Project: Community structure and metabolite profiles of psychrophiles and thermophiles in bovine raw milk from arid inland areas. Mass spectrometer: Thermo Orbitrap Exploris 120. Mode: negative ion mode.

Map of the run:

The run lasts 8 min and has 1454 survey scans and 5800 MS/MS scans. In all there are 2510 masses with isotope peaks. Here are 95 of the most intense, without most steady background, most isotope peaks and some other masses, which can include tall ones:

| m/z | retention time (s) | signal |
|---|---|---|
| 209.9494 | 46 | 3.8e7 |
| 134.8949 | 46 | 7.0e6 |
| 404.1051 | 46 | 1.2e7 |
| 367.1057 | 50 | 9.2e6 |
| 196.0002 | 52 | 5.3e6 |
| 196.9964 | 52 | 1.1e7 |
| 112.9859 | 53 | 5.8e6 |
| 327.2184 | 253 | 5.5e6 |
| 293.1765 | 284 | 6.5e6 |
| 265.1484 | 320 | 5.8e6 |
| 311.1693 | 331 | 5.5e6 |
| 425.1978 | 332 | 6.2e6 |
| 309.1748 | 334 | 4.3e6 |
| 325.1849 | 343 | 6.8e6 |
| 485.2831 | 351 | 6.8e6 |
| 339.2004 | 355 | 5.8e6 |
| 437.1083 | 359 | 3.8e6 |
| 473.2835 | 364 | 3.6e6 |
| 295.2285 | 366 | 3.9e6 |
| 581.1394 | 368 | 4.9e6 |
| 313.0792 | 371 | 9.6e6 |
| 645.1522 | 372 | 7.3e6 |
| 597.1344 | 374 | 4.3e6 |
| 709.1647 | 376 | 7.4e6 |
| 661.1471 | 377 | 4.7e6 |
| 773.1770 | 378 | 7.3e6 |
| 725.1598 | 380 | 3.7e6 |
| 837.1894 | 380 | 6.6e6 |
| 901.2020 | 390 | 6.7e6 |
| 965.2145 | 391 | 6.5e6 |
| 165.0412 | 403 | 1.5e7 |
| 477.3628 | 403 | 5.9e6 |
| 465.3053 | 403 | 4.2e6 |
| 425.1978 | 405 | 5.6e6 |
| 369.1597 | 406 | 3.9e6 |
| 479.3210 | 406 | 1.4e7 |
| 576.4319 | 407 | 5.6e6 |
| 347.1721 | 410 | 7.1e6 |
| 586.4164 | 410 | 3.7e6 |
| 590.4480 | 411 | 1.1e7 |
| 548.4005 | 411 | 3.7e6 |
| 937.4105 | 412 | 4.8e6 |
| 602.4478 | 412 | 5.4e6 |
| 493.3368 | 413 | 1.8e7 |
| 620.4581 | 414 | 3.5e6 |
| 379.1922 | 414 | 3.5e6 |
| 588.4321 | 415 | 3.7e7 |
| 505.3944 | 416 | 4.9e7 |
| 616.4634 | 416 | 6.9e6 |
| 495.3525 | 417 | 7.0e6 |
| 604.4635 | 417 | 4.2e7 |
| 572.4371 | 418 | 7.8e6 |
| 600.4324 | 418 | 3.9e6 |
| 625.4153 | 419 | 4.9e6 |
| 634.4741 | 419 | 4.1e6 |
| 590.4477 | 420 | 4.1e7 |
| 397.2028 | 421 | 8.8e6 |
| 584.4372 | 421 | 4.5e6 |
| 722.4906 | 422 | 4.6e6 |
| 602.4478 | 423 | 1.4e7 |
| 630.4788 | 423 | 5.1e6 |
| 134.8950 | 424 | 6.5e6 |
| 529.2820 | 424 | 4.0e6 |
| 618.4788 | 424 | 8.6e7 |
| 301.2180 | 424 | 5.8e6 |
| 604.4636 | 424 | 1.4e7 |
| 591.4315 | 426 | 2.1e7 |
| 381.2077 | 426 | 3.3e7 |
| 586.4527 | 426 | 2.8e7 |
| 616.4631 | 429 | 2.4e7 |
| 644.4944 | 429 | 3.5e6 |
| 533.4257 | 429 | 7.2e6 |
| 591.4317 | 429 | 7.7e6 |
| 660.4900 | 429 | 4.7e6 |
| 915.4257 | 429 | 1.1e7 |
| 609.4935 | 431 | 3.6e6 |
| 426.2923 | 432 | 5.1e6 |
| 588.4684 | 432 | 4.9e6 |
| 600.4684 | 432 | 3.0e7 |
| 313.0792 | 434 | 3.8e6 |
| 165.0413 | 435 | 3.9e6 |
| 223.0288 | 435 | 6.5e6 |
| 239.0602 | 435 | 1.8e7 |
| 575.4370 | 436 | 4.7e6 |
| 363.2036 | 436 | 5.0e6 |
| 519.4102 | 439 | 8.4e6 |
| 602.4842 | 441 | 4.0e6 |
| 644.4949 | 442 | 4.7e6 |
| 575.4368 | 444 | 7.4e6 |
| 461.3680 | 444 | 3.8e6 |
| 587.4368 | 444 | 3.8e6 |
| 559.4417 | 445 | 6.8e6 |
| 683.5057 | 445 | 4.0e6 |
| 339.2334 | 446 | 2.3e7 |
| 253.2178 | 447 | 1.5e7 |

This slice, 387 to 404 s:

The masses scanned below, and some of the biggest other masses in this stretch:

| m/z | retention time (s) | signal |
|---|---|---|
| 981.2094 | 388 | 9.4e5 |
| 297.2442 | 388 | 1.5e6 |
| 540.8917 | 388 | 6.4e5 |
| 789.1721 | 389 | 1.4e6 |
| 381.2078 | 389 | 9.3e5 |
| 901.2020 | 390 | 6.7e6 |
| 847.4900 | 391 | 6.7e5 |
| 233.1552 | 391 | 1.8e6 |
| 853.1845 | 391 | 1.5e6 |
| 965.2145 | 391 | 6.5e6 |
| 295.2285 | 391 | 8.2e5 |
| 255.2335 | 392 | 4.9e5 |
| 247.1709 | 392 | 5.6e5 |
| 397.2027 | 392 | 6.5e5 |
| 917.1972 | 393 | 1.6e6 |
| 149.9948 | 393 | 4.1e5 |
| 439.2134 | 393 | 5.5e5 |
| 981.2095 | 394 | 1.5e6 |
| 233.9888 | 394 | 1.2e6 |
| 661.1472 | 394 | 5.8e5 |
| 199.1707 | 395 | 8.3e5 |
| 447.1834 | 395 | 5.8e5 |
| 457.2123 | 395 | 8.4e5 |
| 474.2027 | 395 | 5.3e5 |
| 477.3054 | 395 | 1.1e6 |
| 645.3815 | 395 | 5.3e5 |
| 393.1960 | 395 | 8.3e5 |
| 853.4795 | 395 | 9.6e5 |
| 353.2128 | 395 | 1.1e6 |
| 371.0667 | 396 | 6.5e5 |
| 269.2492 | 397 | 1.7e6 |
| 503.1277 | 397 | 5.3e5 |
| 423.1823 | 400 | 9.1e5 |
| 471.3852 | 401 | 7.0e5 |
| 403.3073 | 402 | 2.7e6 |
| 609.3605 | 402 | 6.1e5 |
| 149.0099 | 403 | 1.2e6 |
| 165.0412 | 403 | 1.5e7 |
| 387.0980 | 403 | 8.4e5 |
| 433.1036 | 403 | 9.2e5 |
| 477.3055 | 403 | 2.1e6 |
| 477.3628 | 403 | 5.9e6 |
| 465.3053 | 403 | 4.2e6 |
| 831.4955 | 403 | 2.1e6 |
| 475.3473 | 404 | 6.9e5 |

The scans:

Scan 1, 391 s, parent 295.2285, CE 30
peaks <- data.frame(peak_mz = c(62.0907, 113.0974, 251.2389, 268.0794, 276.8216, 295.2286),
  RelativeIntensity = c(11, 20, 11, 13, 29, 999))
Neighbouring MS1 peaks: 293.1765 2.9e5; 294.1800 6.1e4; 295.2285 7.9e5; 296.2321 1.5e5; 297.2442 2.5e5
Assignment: Composition C18H31O3-; not identified further.

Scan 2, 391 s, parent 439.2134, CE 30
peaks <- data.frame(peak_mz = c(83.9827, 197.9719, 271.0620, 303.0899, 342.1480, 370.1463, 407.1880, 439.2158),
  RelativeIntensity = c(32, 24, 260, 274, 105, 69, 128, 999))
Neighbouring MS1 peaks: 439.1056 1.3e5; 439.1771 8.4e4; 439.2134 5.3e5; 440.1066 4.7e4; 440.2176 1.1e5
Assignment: C26H31O6-; most likely C26H32O6 as [M-H]-. No structure assigned. Confidence 0.96.
Peak formulas, by exact mass: 271.0620: C15H11O5-; 342.1480: C20H22O5-•; 407.1880: C25H27O5- loss of CH4O; 439.2158: C26H31O6- (precursor)

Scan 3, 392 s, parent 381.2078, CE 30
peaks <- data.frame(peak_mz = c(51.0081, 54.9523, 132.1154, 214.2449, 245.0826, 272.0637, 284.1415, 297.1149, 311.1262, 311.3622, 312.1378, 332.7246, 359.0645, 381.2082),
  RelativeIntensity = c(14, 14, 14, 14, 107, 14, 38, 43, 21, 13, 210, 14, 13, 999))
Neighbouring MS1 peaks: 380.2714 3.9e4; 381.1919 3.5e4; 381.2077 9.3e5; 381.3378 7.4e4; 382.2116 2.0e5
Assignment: C24H29O4-; most likely C24H30O4 as [M-H]-. No structure assigned. Confidence 0.94.
Peak formulas, by exact mass: 245.0826: C14H13O4-; 297.1149: C18H17O4- loss of C6H12; 312.1378: C19H20O4-•; 381.2082: C24H29O4- (precursor)

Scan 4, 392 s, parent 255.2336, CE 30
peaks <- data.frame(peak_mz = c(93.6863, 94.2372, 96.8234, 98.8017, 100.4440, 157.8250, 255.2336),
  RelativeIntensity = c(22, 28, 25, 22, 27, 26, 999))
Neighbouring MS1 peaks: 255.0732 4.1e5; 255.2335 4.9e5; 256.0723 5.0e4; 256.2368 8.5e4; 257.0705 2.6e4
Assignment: Composition C16H31O2-; not identified further. This scan alone may not settle the call.

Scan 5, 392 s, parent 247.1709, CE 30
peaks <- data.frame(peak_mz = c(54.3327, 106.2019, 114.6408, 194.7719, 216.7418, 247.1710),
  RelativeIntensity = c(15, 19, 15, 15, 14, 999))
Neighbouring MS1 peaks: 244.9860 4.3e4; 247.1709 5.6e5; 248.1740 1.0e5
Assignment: Ion formula probably C16H23O2-. This ion alone may not settle the call.

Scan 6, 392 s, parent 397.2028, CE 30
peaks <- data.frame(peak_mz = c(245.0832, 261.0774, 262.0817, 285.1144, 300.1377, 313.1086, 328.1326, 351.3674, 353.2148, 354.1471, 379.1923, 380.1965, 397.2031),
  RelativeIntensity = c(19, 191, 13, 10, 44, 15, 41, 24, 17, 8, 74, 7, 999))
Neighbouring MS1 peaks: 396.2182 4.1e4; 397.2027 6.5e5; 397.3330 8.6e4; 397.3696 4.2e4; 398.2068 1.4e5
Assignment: Composition C24H29O5-; not identified further. Confidence 0.92.
Peak formulas, by exact mass: 245.0832: C14H13O4-; 261.0774: C14H13O5-; 285.1144: C17H17O4-; 300.1377: C18H20O4-•; 313.1086: C18H17O5- loss of C6H12; 328.1326: C19H20O5-•; 379.1923: C24H27O4- loss of H2O; 397.2031: C24H29O5- (precursor)

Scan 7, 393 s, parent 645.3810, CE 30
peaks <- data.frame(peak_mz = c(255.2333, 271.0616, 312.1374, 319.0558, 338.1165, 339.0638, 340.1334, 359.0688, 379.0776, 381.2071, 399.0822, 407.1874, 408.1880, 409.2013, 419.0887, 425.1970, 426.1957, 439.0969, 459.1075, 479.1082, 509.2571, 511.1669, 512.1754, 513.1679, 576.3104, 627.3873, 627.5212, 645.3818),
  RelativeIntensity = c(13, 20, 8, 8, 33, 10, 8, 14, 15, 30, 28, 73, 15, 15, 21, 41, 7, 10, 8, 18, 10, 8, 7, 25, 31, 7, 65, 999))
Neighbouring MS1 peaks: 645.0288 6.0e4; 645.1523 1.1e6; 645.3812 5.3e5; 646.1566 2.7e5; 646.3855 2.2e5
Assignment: Ion formula probably C40H53O7-. This ion alone may not settle the call. Confidence 0.58. The spectrum may be mixed.
Peak formulas, by exact mass: 255.2333: C16H31O2-; 271.0616: C15H11O5-; 312.1374: C19H20O4-•; 338.1165: C20H18O5-•; 340.1334: C20H20O5-•; 381.2071: C24H29O4-; 407.1874: C25H27O5-; 425.1970: C25H29O6-; 509.2571: C30H37O7-; 576.3104: C35H44O7-•; 645.3818: C40H53O7- (precursor)

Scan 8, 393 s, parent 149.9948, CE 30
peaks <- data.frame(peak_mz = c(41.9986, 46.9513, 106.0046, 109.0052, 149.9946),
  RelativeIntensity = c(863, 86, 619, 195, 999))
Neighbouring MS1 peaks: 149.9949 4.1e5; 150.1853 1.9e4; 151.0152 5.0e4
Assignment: C5N3O3-; most likely C5HN3O3 as [M-H]-. No structure assigned.

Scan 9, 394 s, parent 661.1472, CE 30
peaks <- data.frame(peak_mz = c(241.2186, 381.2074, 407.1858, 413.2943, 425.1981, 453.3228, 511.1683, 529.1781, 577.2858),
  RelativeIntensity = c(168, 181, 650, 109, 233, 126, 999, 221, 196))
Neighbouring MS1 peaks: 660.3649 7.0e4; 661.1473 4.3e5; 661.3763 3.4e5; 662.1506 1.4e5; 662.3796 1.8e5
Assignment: Ranked ion formulas (unconfirmed): C27H35O15P2-, score 0.72. Assuming C27H35O15P2-: fragments: 529.1781 C24H35O9P2-, 425.1981 C25H29O6-, 381.2074 C24H29O4-, 241.2186 C15H29O2-. The spectrum may be mixed.

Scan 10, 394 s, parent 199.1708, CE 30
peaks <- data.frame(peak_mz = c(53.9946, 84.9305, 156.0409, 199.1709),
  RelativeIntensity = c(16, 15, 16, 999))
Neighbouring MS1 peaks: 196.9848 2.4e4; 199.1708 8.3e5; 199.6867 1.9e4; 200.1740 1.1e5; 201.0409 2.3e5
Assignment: Composition C12H23O2-; not identified further.

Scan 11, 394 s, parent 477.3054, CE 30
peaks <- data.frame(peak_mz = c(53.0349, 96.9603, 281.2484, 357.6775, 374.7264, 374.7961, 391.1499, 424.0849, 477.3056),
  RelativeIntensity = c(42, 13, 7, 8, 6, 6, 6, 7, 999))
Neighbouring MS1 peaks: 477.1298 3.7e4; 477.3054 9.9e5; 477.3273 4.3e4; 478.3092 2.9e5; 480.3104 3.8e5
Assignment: Ion formula probably C28H45O4S-. This scan alone may not settle the call.

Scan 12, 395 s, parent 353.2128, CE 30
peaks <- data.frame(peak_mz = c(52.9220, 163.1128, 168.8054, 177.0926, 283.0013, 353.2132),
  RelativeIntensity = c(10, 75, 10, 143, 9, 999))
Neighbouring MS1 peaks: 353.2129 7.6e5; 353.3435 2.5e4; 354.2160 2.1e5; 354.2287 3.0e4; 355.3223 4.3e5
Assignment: C23H29O3-; most likely C23H30O3 as [M-H]-. No structure assigned. Confidence 0.78.
Peak formulas, by exact mass: 163.1128: C11H15O-; 177.0926: C11H13O2-; 353.2132: C23H29O3- (precursor)
Chance of each structure for C23H30O3 [M-H]-: Cc1cc(C(C)(C)C)cc(Cc2cc(C(C)(C)C)cc(C=O)c2O)c1O: 0.37; other: 0.63

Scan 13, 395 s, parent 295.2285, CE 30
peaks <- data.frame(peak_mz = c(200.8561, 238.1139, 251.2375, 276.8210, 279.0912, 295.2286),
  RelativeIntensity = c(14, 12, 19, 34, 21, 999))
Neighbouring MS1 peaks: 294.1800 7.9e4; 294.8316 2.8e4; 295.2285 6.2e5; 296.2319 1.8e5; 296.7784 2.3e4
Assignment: Ion formula probably C18H31O3-.

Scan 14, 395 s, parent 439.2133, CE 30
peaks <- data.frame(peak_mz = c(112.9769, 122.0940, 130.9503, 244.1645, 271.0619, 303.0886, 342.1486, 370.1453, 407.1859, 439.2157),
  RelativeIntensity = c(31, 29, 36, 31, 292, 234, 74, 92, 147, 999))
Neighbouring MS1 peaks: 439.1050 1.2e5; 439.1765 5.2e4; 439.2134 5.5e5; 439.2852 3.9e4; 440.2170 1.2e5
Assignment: C26H31O6-; most likely C26H32O6 as [M-H]-. No structure assigned. Confidence 0.96.
Peak formulas, by exact mass: 271.0619: C15H11O5-; 303.0886: C16H15O6-; 342.1486: C20H22O5-•; 439.2157: C26H31O6- (precursor)

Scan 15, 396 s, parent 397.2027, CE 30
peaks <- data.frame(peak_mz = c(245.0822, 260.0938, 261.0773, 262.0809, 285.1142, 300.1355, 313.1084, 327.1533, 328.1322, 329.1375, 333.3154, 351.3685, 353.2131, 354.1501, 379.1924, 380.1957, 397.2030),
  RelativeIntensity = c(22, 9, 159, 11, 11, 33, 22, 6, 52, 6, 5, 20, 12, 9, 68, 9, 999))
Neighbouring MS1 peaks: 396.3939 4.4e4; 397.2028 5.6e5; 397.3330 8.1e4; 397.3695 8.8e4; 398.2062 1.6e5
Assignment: C24H29O5-; most likely C24H30O5 as [M-H]-. No structure assigned. Confidence 0.91.
Peak formulas, by exact mass: 245.0822: C14H13O4-; 261.0773: C14H13O5-; 285.1142: C17H17O4-; 313.1084: C18H17O5- loss of C6H12; 328.1322: C19H20O5-•; 353.2131: C23H29O3- loss of CO2; 379.1924: C24H27O4- loss of H2O; 397.2030: C24H29O5- (precursor)

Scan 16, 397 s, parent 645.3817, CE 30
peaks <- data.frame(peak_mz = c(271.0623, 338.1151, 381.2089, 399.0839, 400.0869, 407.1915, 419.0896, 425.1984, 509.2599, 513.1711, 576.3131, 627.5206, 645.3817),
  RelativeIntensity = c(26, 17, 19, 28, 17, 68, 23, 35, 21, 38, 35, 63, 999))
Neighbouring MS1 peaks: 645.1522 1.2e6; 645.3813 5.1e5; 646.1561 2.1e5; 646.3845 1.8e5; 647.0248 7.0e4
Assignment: Ion formula probably C40H53O7-. This ion alone may not settle the call. The spectrum may be mixed.

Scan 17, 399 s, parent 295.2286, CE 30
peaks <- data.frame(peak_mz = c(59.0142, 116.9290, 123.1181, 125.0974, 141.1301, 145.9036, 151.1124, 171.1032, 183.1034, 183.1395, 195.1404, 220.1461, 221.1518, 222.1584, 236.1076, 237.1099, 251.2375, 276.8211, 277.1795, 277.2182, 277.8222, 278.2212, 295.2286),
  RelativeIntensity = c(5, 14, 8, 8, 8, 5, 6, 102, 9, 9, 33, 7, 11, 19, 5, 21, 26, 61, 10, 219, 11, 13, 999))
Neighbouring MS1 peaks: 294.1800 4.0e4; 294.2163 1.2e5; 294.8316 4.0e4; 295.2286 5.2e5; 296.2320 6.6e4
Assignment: Composition C18H31O3-; not identified further. Confidence 1.00. Likely class: Fatty Acyls.
Peak formulas, by exact mass: 171.1032: C9H15O3-; 183.1034: C10H15O3-; 183.1395: C11H19O2-; 195.1404: C12H19O2-; 277.2182: C18H29O2- loss of H2O; 295.2286: C18H31O3- (precursor)

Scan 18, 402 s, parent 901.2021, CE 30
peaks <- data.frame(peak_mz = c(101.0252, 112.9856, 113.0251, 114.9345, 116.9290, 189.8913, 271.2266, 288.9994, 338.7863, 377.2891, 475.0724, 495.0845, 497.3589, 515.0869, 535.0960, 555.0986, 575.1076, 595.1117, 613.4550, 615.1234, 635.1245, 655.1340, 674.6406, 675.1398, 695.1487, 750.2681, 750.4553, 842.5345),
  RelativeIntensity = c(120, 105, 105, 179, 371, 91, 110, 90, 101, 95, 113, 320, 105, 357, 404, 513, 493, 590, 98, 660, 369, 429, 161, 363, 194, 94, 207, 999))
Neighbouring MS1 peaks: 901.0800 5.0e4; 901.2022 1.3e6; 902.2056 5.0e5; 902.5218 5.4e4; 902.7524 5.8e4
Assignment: Unassigned.

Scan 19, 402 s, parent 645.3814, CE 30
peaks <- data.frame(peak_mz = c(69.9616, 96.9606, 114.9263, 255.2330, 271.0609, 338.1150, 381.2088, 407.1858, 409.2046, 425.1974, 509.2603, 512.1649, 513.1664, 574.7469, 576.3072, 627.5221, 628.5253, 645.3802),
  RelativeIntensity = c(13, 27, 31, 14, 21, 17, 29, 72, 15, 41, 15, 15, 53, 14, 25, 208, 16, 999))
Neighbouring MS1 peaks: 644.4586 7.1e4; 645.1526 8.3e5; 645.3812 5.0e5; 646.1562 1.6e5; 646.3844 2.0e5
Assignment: Ion formula probably C40H53O7-. This ion alone may not settle the call. The spectrum may be mixed.

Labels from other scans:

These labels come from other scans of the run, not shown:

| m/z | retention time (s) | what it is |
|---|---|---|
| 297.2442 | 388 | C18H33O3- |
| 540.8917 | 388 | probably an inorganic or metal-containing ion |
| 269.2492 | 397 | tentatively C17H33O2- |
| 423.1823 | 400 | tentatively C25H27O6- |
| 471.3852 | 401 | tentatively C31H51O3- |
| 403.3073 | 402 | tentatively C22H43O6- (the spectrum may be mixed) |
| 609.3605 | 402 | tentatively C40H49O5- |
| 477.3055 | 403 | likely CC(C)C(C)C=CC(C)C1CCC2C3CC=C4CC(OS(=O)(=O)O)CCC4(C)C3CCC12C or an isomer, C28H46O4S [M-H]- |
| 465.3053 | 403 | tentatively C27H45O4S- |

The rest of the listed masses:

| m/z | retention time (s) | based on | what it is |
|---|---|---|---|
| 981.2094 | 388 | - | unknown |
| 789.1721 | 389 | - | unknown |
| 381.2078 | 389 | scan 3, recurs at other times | probably C24H30O4 [M-H]- (perhaps background, or a peak's tail) |
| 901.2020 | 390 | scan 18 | unknown |
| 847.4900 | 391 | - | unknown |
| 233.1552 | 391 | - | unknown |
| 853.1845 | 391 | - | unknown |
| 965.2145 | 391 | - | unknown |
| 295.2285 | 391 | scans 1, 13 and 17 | probably C18H31O3- |
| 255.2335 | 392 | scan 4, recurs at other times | probably C16H31O2- (perhaps background, or a peak's tail) |
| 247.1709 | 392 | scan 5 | tentatively C16H23O2- |
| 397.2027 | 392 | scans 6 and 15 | probably C24H30O5 [M-H]- |
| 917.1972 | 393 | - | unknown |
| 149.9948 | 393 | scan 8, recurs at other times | probably C5HN3O3 [M-H]- (perhaps background, or a peak's tail) |
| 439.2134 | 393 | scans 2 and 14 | probably C26H32O6 [M-H]- |
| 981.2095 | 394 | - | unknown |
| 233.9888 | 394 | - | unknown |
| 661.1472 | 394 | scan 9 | unknown |
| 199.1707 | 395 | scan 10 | probably C12H23O2- |
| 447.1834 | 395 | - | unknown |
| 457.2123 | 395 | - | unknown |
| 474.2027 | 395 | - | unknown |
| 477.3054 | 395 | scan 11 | tentatively C28H45O4S- |
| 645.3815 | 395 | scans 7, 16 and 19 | tentatively C40H53O7- (the spectrum may be mixed) |
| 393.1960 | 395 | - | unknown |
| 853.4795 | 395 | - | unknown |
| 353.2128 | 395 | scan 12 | probably C23H30O3 [M-H]- |
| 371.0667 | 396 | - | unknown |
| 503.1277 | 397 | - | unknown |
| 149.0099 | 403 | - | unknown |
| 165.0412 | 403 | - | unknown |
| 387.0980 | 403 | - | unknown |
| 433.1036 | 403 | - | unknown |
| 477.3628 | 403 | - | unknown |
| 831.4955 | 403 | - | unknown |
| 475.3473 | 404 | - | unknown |